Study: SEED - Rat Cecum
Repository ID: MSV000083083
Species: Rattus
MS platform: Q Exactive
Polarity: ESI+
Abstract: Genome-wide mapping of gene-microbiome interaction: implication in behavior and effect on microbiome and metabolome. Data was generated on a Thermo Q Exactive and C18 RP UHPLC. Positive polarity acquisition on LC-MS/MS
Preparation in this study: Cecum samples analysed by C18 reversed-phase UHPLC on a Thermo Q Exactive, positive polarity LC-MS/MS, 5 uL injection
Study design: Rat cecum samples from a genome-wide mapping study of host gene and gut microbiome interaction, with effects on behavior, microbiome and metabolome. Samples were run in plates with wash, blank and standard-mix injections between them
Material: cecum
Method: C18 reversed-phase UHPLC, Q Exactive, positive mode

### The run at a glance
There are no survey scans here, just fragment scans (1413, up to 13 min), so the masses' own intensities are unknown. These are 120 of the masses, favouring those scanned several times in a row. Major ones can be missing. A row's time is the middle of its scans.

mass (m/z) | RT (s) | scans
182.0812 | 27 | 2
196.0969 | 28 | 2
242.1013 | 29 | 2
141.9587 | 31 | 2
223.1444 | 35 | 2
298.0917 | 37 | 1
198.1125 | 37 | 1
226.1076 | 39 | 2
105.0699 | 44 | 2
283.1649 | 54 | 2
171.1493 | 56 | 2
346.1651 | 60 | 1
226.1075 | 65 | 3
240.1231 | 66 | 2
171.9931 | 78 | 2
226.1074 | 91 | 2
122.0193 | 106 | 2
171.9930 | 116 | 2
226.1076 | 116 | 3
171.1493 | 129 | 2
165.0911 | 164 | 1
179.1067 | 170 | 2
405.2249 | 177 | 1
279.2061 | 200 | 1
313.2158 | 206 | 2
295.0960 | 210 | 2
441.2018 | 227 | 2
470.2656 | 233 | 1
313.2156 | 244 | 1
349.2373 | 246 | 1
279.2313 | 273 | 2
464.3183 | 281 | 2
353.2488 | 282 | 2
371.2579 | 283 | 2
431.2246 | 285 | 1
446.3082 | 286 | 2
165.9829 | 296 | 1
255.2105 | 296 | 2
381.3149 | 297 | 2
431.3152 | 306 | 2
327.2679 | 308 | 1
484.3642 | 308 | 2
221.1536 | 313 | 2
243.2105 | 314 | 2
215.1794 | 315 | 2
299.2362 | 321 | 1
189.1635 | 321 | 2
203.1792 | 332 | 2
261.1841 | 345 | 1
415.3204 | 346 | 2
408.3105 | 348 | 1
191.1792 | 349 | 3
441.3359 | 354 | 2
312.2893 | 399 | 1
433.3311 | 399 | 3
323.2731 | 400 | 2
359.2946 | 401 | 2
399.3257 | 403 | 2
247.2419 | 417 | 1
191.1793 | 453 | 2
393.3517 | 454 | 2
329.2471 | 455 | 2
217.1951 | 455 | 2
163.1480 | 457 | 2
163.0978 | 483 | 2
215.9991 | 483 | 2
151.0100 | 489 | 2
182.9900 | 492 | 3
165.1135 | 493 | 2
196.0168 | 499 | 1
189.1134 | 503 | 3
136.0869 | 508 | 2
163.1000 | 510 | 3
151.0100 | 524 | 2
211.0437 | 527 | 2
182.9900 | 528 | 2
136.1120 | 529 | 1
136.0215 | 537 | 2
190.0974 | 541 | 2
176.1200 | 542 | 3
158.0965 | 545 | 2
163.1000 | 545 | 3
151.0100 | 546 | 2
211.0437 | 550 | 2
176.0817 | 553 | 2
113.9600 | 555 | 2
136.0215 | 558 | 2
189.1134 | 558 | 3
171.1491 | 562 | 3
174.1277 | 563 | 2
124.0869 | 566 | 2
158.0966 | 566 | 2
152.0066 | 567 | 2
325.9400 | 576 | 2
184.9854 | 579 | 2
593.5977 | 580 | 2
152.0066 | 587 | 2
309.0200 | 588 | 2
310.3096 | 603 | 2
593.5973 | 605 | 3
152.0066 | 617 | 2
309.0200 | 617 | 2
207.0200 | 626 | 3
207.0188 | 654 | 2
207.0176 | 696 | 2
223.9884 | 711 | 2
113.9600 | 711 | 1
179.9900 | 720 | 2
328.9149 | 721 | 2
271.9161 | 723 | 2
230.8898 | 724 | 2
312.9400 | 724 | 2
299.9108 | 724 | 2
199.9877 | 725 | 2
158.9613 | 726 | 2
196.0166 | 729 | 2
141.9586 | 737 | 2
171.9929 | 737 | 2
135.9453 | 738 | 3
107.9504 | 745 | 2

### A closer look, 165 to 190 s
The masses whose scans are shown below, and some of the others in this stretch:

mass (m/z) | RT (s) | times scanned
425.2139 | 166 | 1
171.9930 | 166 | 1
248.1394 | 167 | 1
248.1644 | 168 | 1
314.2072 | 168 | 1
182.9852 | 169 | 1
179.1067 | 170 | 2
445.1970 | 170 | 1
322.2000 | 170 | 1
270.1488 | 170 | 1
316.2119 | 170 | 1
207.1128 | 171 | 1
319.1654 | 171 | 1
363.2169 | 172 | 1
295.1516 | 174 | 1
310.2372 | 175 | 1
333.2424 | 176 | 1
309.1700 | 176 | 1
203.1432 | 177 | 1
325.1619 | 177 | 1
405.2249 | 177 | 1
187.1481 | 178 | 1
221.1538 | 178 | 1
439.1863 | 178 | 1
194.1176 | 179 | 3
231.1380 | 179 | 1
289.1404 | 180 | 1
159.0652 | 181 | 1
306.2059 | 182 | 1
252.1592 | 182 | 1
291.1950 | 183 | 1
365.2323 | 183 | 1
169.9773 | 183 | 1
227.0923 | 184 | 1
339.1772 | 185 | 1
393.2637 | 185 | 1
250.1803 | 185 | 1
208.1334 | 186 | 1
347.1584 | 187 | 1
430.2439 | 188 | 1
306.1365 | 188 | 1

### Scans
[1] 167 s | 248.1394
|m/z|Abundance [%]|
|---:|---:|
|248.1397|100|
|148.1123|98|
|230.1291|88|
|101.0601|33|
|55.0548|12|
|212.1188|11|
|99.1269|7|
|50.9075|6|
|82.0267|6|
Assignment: Ion C13H18N3O2+, likely [M+H]+ of C13H17N3O2; structure open. This scan alone may not settle the call.
Peak formulas, by exact mass: 55.0548: C4H7+ | 101.0601: C5H9O2+ | 148.1123: C10H14N+ | 212.1188: C13H14N3+ | 230.1291: C13H16N3O+ | 248.1397: precursor
Candidates for C13H17N3O2 [M+H]+, with the chance of each: OC12ONC(c3ccccn3)C1N1CCC2CC1 0.18 | Cc1[nH]nc2[nH]c(=O)cc(C3CCC(O)CC3)c12 0.07 | other 0.75

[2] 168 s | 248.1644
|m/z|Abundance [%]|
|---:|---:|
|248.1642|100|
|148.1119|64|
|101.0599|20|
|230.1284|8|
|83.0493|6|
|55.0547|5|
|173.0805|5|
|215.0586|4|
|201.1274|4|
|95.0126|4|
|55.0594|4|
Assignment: Ion formula probably C15H22NO2+.
Peak formulas, by exact mass: 55.0547: C4H7+ | 83.0493: C5H7O+ | 95.0126: C5H3O2+ | 101.0599: C5H9O2+ | 148.1119: C10H14N+ | 201.1274: C14H17O+ | 248.1642: precursor

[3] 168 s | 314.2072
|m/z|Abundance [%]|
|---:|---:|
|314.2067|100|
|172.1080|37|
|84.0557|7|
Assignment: Ion C15H28N3O4+, likely [M+H]+ of C15H27N3O4; structure open.
Peak formulas, by exact mass: 84.0557: C3H6N3+ | 172.1080: C7H14N3O2+ | 314.2067: precursor
Candidates for C15H27N3O4 [M+H]+, with the chance of each: CC(C)=CCCC(C(=O)O)C1CN(CC(O)CCO)C(=N)N1 0.16 | other 0.84

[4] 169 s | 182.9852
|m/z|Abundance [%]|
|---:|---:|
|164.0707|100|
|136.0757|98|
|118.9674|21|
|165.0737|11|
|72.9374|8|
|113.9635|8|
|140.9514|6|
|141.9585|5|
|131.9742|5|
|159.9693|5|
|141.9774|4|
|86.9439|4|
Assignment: Likely inorganic or metal-containing ion. This scan alone may not settle the call.

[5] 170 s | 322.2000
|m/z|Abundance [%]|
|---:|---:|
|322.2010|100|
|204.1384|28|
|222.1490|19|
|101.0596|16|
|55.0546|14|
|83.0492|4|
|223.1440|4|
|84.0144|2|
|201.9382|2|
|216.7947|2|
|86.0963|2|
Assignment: Composition C18H28NO4+; not identified further.
Peak formulas, by exact mass: 55.0546: C4H7+ | 83.0492: C5H7O+ | 86.0963: C5H12N+ | 101.0596: C5H9O2+ | 204.1384: C13H18NO+ | 222.1490: C13H20NO2+ | 322.2010: precursor

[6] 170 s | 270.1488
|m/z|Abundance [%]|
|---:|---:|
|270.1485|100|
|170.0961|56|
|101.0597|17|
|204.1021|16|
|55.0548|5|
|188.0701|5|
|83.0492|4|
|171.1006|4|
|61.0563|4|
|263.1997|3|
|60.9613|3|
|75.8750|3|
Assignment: Ion C17H20NO2+, likely [M]+ of C17H20NO2; structure open.
Peak formulas, by exact mass: 55.0548: C4H7+ | 83.0492: C5H7O+ | 101.0597: C5H9O2+ | 170.0961: C12H12N+ | 188.0701: C11H10NO2+ | 204.1021: C12H14NO2+ | 270.1485: precursor
Candidates for C17H20NO2 [M]+, with the chance of each: O=C(O)CCCC[n+]1ccc(Cc2ccccc2)cc1 (in silico) 0.09 | O=C(O)CCCC[n+]1cccc(Cc2ccccc2)c1 (in silico) 0.08 | other 0.83

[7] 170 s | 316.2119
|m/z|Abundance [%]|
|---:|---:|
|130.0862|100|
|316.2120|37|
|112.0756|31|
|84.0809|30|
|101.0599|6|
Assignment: Ion C16H30NO5+, likely [M+H]+ of C16H29NO5; structure open.
Peak formulas, by exact mass: 84.0809: C5H10N+ | 101.0599: C5H9O2+ | 112.0756: C6H10NO+ | 130.0862: C6H12NO2+ | 316.2120: precursor

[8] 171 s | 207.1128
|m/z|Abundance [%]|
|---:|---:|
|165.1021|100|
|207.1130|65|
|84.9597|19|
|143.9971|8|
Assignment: Ion C11H15N2O2+, likely [M+H]+ of C11H14N2O2; structure open.
Peak formulas, by exact mass: 165.1021: C9H13N2O+ | 207.1130: precursor

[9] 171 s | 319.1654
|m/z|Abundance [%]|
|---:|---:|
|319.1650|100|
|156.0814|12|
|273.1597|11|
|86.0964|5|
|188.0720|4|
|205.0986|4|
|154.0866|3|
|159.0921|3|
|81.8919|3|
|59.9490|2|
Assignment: Ion C17H23N2O4+, likely [M+H]+ of C17H22N2O4; structure open. Likely class: Carboxylic acids and derivatives.
Peak formulas, by exact mass: 86.0964: C5H12N+ | 154.0866: C8H12NO2+ | 156.0814: C11H10N+ | 159.0921: C10H11N2+ | 273.1597: C16H21N2O2+ | 319.1650: precursor

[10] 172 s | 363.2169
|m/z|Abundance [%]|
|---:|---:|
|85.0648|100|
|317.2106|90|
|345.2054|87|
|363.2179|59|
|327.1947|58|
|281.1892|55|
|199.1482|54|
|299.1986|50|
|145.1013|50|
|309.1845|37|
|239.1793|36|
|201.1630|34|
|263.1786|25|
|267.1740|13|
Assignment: Ion C21H31O5+, likely [M+H]+ of C21H30O5; structure open. Likely class: Steroids and steroid derivatives.
Peak formulas, by exact mass: 85.0648: C5H9O+ | 145.1013: C11H13+ | 199.1482: C15H19+ | 201.1630: C15H21+ | 239.1793: C18H23+ | 263.1786: C20H23+ | 267.1740: C19H23O+ | 281.1892: C20H25O+ | 309.1845: C21H25O2+ | 317.2106: C20H29O3+ | 327.1947: C21H27O3+ | 345.2054: C21H29O4+ | 363.2179: precursor
Candidates for C21H30O5 [M+H]+, with the chance of each: 5beta-Dihydroaldosterone, CC12CCC(=O)CC1CCC1C2C(O)CC2(C=O)C(C(=O)CO)CCC12 0.10 | CC(=O)C1CCC2C3CCC4CC(=O)CCC4(C)C3C(O)CC12C(=O)O 0.05 | other 0.85

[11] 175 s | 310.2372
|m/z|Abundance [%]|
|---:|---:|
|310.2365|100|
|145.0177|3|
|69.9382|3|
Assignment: Ion formula probably C18H32NO3+. This scan alone may not settle the call.

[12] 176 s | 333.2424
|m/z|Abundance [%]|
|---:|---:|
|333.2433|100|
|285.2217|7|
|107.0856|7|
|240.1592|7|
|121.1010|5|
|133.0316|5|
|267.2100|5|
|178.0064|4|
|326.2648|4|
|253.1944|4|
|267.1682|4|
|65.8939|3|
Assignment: Ion formula probably C21H33O3+.
Peak formulas, by exact mass: 107.0856: C8H11+ | 121.1010: C9H13+ | 253.1944: C19H25+ | 267.2100: C20H27+ | 285.2217: C20H29O+ | 333.2433: precursor

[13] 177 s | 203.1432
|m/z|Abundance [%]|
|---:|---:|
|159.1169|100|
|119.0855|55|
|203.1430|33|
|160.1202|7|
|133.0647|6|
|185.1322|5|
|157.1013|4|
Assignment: Composition C14H19O+; not identified further. Possibly formed in the source.
Peak formulas, by exact mass: 119.0855: C9H11+ | 133.0647: C9H9O+ | 157.1013: C12H13+ | 159.1169: C12H15+ | 185.1322: C14H17+ | 203.1430: precursor

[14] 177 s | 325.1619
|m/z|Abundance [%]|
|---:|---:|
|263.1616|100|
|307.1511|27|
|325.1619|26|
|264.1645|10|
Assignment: Ion C15H26NaO6+, likely [M+Na]+ of C15H26O6; structure open.
Peak formulas, by exact mass: 263.1616: C14H24NaO3+ | 307.1511: C15H24NaO5+ | 325.1619: precursor

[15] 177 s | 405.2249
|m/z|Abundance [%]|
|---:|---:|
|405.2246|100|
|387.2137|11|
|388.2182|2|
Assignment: Ion C21H34NaO6+, likely [M+Na]+ of C21H34O6; structure open.
Peak formulas, by exact mass: 387.2137: C21H32NaO5+ | 405.2246: precursor
Candidates for C21H34O6 [M+Na]+, with the chance of each: Sarcostin, CC(O)C1(O)CCC2(O)C3(O)CC=C4CC(O)CCC4(C)C3CC(O)C12C 0.16 | CC(O)C1(O)CCC2(O)C3CC=C4CC(O)CCC4(C)C3C(O)C2(O)C1C 0.03 | other 0.81

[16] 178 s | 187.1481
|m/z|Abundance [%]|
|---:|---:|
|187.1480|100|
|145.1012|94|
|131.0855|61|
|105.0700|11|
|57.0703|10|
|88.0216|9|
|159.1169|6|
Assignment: Composition C14H19+; not identified further.
Peak formulas, by exact mass: 57.0703: C4H9+ | 105.0700: C8H9+ | 131.0855: C10H11+ | 145.1012: C11H13+ | 159.1169: C12H15+ | 187.1480: precursor

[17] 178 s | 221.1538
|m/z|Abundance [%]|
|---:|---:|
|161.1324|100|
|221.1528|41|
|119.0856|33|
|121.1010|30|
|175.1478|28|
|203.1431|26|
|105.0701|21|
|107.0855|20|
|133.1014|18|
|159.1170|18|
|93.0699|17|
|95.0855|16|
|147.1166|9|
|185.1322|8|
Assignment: Ion C14H21O2+, likely [M+H]+ of C14H20O2; structure open.
Peak formulas, by exact mass: 93.0699: C7H9+ | 95.0855: C7H11+ | 105.0701: C8H9+ | 107.0855: C8H11+ | 119.0856: C9H11+ | 121.1010: C9H13+ | 133.1014: C10H13+ | 147.1166: C11H15+ | 159.1170: C12H15+ | 161.1324: C12H17+ | 175.1478: C13H19+ | 185.1322: C14H17+ | 203.1431: C14H19O+ | 221.1528: precursor

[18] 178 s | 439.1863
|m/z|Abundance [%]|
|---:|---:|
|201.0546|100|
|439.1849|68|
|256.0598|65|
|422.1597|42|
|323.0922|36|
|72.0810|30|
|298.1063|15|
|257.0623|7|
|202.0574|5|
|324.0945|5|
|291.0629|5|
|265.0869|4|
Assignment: Ion C24H27N2O6+, likely [M+H]+ of C24H26N2O6; structure open.
Peak formulas, by exact mass: 72.0810: C4H10N+ | 201.0546: C12H9O3+ | 256.0598: C14H10NO4+ | 265.0869: C17H13O3+ | 298.1063: C17H16NO4+ | 323.0922: C19H15O5+ | 422.1597: C24H24NO6+ | 439.1849: precursor

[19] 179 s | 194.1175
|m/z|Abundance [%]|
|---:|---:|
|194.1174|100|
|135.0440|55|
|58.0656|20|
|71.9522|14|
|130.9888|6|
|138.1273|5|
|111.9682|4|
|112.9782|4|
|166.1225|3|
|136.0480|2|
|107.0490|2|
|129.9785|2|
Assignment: Ion C11H16NO2+, likely [M]+ of C11H16NO2; structure open.
Peak formulas, by exact mass: 58.0656: C3H8N+ | 107.0490: C7H7O+ | 135.0440: C8H7O2+ | 138.1273: C9H16N+ | 166.1225: C10H16NO+ | 194.1174: precursor
Candidates for C11H16NO2 [M]+, with the chance of each: (4-carboxyphenyl)methyl-trimethylazanium, C[N+](C)(C)Cc1ccc(C(=O)O)cc1 0.48 | (3-carboxyphenyl)methyl-trimethylazanium, C[N+](C)(C)Cc1cccc(C(=O)O)c1 0.03 | other 0.49

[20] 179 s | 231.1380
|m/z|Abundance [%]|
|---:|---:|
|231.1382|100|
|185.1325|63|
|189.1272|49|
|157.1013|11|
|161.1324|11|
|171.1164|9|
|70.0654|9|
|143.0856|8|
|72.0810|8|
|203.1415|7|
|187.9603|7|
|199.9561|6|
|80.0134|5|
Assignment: The ion is best explained as C15H19O2+.
Peak formulas, by exact mass: 143.0856: C11H11+ | 157.1013: C12H13+ | 161.1324: C12H17+ | 171.1164: C13H15+ | 185.1325: C14H17+ | 189.1272: C13H17O+ | 231.1382: precursor

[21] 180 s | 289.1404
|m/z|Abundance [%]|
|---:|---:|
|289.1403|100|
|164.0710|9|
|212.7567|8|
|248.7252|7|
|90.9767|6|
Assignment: Ion formula probably C15H22NaO4+. This ion alone may not settle the call.

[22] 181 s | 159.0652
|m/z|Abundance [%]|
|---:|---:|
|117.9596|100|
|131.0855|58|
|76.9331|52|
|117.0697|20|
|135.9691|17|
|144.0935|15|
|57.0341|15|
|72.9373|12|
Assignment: Ion formula probably C7H11O4+. This scan alone may not settle the call.

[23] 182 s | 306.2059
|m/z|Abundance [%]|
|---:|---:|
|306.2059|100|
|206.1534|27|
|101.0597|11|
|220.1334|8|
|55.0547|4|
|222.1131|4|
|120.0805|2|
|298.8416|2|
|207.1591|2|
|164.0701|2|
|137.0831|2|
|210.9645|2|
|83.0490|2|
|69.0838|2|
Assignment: Composition C18H28NO3+; not identified further.
Peak formulas, by exact mass: 55.0547: C4H7+ | 83.0490: C5H7O+ | 101.0597: C5H9O2+ | 120.0805: C8H10N+ | 164.0701: C9H10NO2+ | 206.1534: C13H20NO+ | 220.1334: C13H18NO2+ | 222.1131: C12H16NO3+ | 306.2059: precursor

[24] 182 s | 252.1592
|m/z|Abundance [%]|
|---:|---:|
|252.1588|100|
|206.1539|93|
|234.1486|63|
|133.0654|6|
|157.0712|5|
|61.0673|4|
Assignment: Ion C14H22NO3+, likely [M+H]+ of C14H21NO3; structure open.
Peak formulas, by exact mass: 133.0654: C9H9O+ | 206.1539: C13H20NO+ | 234.1486: C14H20NO2+ | 252.1588: precursor
Candidates for C14H21NO3 [M+H]+, with the chance of each: CC(C)CC(NCCc1ccc(O)cc1)C(=O)O 0.10 | 8-(5-hydroxy-6-methyl-2-pyridinyl)octanoic acid, Cc1nc(CCCCCCCC(=O)O)ccc1O 0.06 | 2-[(2-hydroxy-2-phenylethyl)amino]-4-methylpentanoic acid, CC(C)CC(NCC(O)c1ccccc1)C(=O)O 0.05 | other 0.79

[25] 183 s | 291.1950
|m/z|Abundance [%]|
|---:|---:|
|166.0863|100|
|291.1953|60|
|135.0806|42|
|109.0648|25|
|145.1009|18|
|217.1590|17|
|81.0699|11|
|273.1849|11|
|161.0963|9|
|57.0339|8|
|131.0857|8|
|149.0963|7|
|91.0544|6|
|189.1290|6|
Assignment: Composition C18H27O3+; not identified further.
Peak formulas, by exact mass: 57.0339: C3H5O+ | 81.0699: C6H9+ | 91.0544: C7H7+ | 109.0648: C7H9O+ | 131.0857: C10H11+ | 135.0806: C9H11O+ | 145.1009: C11H13+ | 149.0963: C10H13O+ | 161.0963: C11H13O+ | 217.1590: C15H21O+ | 273.1849: C18H25O2+ | 291.1953: precursor

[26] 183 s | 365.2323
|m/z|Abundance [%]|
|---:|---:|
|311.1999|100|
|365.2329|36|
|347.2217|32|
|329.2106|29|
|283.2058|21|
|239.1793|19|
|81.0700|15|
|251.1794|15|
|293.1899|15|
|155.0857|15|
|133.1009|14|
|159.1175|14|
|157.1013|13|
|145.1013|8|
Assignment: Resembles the [M+H]+ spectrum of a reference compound (CC(CCC(=O)O)C1CCC2C3C(=O)C(O)C4CC(O)CCC4(C)C3CCC12C, m/z 407.2792); the precursor differs by -C3H6. (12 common, 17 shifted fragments) Likely C21H32O5, observed as [M+H]+. The link is tentative.
Peak formulas, by exact mass: 81.0700: C6H9+ | 133.1009: C10H13+ | 145.1013: C11H13+ | 155.0857: C12H11+ | 157.1013: C12H13+ | 159.1175: C12H15+ | 239.1793: C18H23+ | 251.1794: C19H23+ | 283.2058: C20H27O+ | 293.1899: C21H25O+ | 311.1999: C21H27O2+ | 329.2106: C21H29O3+ | 347.2217: C21H31O4+ | 365.2329: precursor

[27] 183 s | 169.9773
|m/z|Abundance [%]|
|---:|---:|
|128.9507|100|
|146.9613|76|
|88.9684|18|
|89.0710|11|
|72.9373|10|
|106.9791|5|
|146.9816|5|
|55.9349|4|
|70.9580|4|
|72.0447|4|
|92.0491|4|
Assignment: Likely inorganic or metal-containing ion.

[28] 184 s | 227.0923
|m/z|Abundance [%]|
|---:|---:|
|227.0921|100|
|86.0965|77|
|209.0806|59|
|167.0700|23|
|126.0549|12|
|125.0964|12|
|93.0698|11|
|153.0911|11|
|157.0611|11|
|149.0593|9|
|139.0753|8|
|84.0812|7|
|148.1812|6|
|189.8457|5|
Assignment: Precursor loses H2O to 209.0806, C2H2O3 to 153.0911. Small ions: 157.0611 C6H9N2O3+, 125.0964 C8H13O+, 93.0698 C7H9+, 84.0812 C5H10N+. No formula scored well. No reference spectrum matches.

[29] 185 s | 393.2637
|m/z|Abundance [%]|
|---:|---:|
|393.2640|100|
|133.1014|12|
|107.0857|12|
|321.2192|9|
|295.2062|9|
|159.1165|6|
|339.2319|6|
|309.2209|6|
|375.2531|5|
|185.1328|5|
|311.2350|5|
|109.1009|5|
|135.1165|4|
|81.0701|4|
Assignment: Ion C23H37O5+, likely [M+H]+ of C23H36O5; structure open.
Peak formulas, by exact mass: 81.0701: C6H9+ | 107.0857: C8H11+ | 109.1009: C8H13+ | 133.1014: C10H13+ | 135.1165: C10H15+ | 159.1165: C12H15+ | 185.1328: C14H17+ | 295.2062: C21H27O+ | 309.2209: C22H29O+ | 339.2319: C23H31O2+ | 375.2531: C23H35O4+ | 393.2640: precursor

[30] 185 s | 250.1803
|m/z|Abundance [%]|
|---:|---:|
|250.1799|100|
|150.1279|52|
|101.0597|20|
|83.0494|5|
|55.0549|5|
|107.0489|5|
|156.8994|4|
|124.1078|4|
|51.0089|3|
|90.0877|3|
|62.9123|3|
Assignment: Composition C15H24NO2+; not identified further.
Peak formulas, by exact mass: 55.0549: C4H7+ | 83.0494: C5H7O+ | 101.0597: C5H9O2+ | 107.0489: C7H7O+ | 150.1279: C10H16N+ | 250.1799: precursor

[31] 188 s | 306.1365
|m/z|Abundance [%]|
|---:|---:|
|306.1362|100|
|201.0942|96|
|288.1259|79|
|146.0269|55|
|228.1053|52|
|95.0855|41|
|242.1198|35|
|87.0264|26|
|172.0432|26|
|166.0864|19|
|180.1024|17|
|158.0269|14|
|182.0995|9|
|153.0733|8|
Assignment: Ion C13H24NO5S+, likely [M+H]+ of C13H23NO5S; structure open. Likely class: Carboxylic acids and derivatives.
Peak formulas, by exact mass: 87.0264: C4H7S+ | 95.0855: C7H11+ | 146.0269: C5H8NO2S+ | 153.0733: C9H13S+ | 158.0269: C6H8NO2S+ | 166.0864: C9H12NO2+ | 172.0432: C7H10NO2S+ | 180.1024: C10H14NO2+ | 182.0995: C10H16NS+ | 201.0942: C10H17O2S+ | 228.1053: C11H18NO2S+ | 288.1259: C13H22NO4S+ | 306.1362: precursor

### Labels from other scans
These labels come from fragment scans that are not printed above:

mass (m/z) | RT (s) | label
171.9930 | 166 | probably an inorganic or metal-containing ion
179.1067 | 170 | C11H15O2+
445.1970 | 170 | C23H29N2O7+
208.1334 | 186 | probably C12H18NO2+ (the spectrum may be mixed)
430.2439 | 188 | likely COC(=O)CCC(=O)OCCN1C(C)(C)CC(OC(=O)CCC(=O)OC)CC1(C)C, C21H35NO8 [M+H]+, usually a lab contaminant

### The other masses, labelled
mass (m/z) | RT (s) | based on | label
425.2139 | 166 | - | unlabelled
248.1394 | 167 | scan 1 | probably C13H17N3O2 [M+H]+
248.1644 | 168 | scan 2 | tentatively C15H22NO2+
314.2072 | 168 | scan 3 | probably C15H27N3O4 [M+H]+
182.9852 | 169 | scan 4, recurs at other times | probably an inorganic or metal-containing ion (perhaps background, or a peak's tail)
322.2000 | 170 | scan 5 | C18H28NO4+
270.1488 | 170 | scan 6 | probably C17H20NO2 [M]+
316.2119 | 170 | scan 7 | probably C16H29NO5 [M+H]+
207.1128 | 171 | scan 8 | probably C11H14N2O2 [M+H]+
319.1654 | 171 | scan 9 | probably C17H22N2O4 [M+H]+
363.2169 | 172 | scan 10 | probably C21H30O5 [M+H]+
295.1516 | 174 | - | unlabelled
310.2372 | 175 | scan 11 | tentatively C18H32NO3+
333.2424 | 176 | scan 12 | tentatively C21H33O3+
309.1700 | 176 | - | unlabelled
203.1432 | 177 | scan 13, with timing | probably [M+H-H2O]+ of the molecule that gives 221.1538 (C14H20O2)
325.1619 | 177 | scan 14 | probably C15H26O6 [M+Na]+
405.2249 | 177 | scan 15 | probably C21H34O6 [M+Na]+
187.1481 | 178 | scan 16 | C14H19+
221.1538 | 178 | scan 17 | probably C14H20O2 [M+H]+
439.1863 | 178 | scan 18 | probably C24H26N2O6 [M+H]+
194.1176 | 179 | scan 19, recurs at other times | probably C11H16NO2 [M]+ (perhaps background, or a peak's tail)
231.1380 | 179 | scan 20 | C15H19O2+
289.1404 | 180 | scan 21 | tentatively C15H22NaO4+
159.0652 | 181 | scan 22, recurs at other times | tentatively C7H11O4+ (perhaps background, or a peak's tail)
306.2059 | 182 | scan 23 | C18H28NO3+
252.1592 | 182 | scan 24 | probably C14H21NO3 [M+H]+
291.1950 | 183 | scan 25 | C18H27O3+
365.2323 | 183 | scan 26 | probably C21H32O5 [M+H]+
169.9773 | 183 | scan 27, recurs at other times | probably an inorganic or metal-containing ion (perhaps background, or a peak's tail)
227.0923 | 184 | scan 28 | unlabelled
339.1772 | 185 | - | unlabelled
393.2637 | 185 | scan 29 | probably C23H36O5 [M+H]+
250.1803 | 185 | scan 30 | C15H24NO2+
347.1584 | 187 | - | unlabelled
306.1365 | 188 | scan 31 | probably C13H23NO5S [M+H]+

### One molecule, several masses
- At 178 s, 2 masses probably come from one molecule, C14H20O2: 221.1538 [M+H]+ and 203.1432 [M+H-H2O]+.